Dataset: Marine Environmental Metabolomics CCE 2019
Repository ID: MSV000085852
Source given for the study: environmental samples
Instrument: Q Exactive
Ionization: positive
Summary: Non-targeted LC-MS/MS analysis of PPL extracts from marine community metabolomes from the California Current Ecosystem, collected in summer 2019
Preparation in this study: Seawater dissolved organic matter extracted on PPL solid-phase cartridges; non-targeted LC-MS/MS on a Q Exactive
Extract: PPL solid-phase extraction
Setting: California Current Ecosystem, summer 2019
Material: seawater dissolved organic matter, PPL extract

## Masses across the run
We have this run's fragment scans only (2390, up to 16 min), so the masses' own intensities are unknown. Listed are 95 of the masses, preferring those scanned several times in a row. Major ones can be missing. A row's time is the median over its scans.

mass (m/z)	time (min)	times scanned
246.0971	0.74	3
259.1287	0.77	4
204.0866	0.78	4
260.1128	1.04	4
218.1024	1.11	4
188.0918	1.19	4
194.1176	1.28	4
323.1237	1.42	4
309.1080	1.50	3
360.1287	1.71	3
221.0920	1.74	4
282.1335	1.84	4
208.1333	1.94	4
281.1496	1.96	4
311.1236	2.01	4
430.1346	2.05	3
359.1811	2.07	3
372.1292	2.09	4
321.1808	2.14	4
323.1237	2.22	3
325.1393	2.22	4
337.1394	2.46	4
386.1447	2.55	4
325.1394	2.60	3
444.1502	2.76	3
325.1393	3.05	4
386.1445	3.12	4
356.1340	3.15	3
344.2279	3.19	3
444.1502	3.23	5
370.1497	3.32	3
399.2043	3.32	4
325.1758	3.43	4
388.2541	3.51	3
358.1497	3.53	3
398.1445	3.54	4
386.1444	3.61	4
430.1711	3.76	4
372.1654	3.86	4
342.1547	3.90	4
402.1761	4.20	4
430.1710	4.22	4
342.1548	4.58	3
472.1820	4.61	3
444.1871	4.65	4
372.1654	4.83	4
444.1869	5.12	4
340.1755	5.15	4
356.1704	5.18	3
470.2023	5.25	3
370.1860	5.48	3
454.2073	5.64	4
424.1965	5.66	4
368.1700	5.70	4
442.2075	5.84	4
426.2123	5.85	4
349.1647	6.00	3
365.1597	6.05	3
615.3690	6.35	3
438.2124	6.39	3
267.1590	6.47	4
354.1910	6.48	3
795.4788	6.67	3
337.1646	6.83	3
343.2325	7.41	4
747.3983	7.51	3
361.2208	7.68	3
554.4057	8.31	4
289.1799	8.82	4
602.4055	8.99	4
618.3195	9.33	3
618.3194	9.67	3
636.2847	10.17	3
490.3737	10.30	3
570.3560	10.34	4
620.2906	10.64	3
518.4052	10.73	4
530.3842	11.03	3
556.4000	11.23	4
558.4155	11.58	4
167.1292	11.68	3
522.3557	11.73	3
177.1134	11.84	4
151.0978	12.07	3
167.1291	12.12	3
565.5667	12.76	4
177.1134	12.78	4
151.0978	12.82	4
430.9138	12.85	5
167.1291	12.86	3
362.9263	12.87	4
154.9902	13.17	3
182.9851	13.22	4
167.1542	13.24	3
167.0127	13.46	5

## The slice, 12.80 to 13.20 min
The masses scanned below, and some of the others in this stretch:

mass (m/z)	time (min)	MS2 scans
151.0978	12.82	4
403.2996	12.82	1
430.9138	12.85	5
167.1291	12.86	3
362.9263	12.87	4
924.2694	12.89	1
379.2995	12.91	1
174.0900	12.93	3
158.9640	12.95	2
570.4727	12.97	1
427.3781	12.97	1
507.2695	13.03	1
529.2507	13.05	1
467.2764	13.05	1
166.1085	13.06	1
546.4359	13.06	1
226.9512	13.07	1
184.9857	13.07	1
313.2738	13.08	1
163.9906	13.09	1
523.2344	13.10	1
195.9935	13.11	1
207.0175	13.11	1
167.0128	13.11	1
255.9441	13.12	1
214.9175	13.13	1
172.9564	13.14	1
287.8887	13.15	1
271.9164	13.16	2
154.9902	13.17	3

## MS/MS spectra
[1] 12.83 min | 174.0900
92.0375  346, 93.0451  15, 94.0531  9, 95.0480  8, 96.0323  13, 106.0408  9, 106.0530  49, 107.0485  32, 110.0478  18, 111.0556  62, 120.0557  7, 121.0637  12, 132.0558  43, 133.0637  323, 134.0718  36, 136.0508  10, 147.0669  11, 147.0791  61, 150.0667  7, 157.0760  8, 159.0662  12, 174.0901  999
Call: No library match. Formula: undetermined. Precursor loses HCN to 147.0791. Fragments with one fitting formula: 134.0718 C7H8N3+, 132.0558 C7H6N3+.

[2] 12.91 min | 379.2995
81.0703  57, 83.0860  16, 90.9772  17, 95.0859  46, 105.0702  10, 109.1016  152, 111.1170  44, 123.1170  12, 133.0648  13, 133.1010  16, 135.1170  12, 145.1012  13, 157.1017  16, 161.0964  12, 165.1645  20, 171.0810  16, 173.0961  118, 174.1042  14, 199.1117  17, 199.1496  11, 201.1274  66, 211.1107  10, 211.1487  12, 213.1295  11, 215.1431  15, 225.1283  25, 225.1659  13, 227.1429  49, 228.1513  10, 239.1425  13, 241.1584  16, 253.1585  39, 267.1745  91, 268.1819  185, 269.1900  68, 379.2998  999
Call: The ion is C27H39O+.
Peak assignments: 379.2998 = precursor | 269.1900 = C19H25O+ (C8H14 lost) | 267.1745 = C19H23O+ (C8H16 lost) | 227.1429 = C16H19O+ (C11H20 lost) | 225.1283 = C16H17O+ (C11H22 lost) | 215.1431 = C15H19O+ (C12H20 lost) | 211.1487 = C16H19+ (C11H20O lost) | 201.1274 = C14H17O+ (C13H22 lost) | 199.1496 = C15H19+ (C12H20O lost) | 199.1117 = C14H15O+ (C13H24 lost) | 173.0961 = C12H13O+ | 171.0810 = C12H11O+ | 165.1645 = C12H21+ | 161.0964 = C11H13O+ | 157.1017 = C12H13+ | 135.1170 = C10H15+ | 133.0648 = C9H9O+ | 123.1170 = C9H15+ | 111.1170 = C8H15+ | 109.1016 = C8H13+ | 105.0702 = C8H9+ | 95.0859 = C7H11+ | 83.0860 = C6H11+ | 81.0703 = C6H9+

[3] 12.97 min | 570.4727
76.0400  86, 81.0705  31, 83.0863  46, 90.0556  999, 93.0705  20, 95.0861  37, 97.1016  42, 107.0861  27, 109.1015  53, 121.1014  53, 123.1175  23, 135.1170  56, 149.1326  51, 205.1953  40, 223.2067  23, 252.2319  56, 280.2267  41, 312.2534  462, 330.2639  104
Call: Ion C33H64NO6+, likely [M+H]+ of C33H63NO6; structure open.
Ranked candidates for C33H63NO6 [M+H]+: 14% COC(=O)CNC(=O)CC(CCCCCCCCCC(C)C)OC(=O)CC(O)CCCCCCCCCC(C)C (in silico) | 3% CC(C)CCCCCCCCCCC(CC(=O)NCC(=O)O)OC(=O)CC(O)CCCCCCCCCC(C)C (in silico) | 83% other
Peak assignments: 312.2534 = C18H34NO3+ | 149.1326 = C11H17+ | 135.1170 = C10H15+ | 121.1014 = C9H13+ | 109.1015 = C8H13+ | 97.1016 = C7H13+ | 90.0556 = C3H8NO2+ | 83.0863 = C6H11+ | 76.0400 = C2H6NO2+

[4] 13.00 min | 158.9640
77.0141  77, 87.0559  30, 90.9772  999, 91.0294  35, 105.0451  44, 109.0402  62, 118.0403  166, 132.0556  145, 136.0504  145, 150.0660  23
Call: Likely salt cluster ion. A better scan would help confirm this.

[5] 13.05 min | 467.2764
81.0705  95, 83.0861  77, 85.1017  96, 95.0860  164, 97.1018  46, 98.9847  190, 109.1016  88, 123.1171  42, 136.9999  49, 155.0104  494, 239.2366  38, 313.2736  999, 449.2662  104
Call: Tentative composition C22H44O8P+.

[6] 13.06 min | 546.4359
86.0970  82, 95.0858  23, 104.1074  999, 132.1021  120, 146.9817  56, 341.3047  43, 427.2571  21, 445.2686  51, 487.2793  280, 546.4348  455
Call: Likely CCCCCCCCCCCCCCCCCCCC(=O)OCC(O)COC(OCC[N+](C)(C)C)C(=O)[O-] or a close isomer (C30H59NO7, [M+H]+). A better scan would help confirm this.
Peak assignments: 546.4348 = precursor | 132.1021 = C6H14NO2+ | 104.1074 = C5H14NO+ | 86.0970 = C5H12N+

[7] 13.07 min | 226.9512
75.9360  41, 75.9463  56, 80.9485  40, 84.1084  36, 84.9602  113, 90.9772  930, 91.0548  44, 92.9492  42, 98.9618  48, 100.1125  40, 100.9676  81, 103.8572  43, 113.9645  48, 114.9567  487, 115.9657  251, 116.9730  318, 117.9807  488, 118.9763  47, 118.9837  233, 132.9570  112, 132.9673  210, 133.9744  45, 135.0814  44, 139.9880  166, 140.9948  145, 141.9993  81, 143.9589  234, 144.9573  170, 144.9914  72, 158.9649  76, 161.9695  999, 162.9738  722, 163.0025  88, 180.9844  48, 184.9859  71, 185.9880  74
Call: Likely salt cluster ion.

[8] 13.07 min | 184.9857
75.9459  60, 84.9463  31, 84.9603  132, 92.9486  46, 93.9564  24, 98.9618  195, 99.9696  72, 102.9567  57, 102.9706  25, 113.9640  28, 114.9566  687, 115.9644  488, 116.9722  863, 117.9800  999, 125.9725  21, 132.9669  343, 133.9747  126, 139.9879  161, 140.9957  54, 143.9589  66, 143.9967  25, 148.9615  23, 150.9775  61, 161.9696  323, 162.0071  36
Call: Likely inorganic or metal-containing ion.

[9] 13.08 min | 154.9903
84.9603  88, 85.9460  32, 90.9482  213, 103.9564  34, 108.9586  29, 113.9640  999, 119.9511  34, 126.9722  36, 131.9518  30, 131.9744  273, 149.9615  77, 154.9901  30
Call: Likely inorganic or metal-containing ion.

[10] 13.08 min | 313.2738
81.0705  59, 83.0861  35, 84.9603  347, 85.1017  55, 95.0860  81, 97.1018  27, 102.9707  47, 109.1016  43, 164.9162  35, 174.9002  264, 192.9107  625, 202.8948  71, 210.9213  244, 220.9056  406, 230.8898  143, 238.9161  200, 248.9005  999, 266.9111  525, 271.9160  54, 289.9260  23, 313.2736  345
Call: Tentative composition C19H37O3+. This spectrum alone may not be enough to confirm it. Some main peaks are unassigned, so the spectrum may be mixed.

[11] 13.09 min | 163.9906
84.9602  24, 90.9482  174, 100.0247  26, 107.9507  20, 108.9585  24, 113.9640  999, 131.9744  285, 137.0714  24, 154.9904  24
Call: Likely inorganic or metal-containing ion.

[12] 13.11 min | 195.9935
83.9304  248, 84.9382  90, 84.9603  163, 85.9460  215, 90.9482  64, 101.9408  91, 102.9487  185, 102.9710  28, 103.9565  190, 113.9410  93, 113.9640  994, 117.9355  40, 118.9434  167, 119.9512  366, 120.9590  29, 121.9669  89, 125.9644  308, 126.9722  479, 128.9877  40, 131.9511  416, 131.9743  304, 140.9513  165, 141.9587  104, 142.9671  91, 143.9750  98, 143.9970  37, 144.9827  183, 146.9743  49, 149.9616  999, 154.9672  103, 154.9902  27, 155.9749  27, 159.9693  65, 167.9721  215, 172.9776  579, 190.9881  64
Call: Likely inorganic or metal-containing ion.

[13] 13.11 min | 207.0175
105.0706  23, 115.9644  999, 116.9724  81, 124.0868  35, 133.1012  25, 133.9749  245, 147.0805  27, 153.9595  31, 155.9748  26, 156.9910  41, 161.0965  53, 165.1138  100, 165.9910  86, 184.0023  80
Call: Likely inorganic or metal-containing ion. A better scan would help confirm this.

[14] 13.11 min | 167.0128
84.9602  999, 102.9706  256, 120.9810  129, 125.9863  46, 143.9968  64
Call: Likely inorganic or metal-containing ion.

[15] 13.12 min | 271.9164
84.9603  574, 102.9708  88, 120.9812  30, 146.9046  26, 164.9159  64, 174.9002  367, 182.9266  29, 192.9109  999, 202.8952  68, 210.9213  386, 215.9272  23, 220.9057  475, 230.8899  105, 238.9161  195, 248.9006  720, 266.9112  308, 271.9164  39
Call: Likely inorganic or metal-containing ion.

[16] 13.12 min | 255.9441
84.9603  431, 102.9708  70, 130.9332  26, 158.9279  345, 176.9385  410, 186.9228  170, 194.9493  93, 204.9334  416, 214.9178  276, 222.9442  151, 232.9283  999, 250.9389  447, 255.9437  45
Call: Likely inorganic or metal-containing ion.

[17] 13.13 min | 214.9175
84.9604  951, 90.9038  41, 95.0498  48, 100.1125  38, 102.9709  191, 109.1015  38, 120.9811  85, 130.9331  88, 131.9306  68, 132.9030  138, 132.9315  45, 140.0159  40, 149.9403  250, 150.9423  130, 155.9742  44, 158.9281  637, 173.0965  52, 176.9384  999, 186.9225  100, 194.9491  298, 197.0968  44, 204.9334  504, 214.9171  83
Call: Likely inorganic or metal-containing ion.

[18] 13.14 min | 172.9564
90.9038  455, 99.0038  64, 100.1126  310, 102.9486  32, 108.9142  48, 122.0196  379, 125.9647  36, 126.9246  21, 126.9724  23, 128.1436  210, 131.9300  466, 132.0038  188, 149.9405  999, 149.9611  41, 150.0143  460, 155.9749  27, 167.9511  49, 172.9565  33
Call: Reads as iron adduct ion (FeC4H6N2Cl+).

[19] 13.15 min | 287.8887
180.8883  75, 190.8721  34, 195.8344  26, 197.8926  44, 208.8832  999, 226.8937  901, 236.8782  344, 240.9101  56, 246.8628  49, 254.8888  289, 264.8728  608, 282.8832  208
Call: Likely inorganic or metal-containing ion.

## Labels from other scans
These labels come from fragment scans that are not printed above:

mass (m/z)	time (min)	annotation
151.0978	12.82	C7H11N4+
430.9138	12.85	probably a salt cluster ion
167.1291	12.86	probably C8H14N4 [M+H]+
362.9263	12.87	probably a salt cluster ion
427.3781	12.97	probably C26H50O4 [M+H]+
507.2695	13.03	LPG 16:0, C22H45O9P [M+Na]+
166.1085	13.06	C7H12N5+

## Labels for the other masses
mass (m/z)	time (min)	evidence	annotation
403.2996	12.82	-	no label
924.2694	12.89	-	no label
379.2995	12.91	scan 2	C27H39O+
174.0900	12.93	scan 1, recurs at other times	no label (perhaps background, or a peak's tail)
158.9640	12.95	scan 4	probably a salt cluster ion
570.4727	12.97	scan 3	probably C33H63NO6 [M+H]+
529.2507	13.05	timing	probably [M+2Na-H]+ of the molecule that gives 507.2695 (LPG 16:0)
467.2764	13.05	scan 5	tentatively C22H44O8P+
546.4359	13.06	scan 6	likely CCCCCCCCCCCCCCCCCCCC(=O)OCC(O)COC(OCC[N+](C)(C)C)C(=O)[O-] or an isomer, C30H59NO7 [M+H]+
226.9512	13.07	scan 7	probably a salt cluster ion
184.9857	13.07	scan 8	probably an inorganic or metal-containing ion
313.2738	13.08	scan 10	tentatively C19H37O3+ (the spectrum may be mixed)
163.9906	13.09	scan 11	probably an inorganic or metal-containing ion
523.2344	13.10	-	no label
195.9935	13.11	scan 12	probably an inorganic or metal-containing ion
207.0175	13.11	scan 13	probably an inorganic or metal-containing ion
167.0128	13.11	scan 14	probably an inorganic or metal-containing ion
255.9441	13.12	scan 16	probably an inorganic or metal-containing ion
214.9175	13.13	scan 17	probably an inorganic or metal-containing ion
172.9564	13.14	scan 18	probably an iron adduct ion
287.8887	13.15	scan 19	probably an inorganic or metal-containing ion
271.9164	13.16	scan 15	probably an inorganic or metal-containing ion
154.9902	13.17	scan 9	probably an inorganic or metal-containing ion

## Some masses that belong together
- At 13.03 min, 2 masses probably come from one molecule, LPG 16:0 (C22H45O9P): 507.2695 [M+Na]+ and 529.2507 [M+2Na-H]+.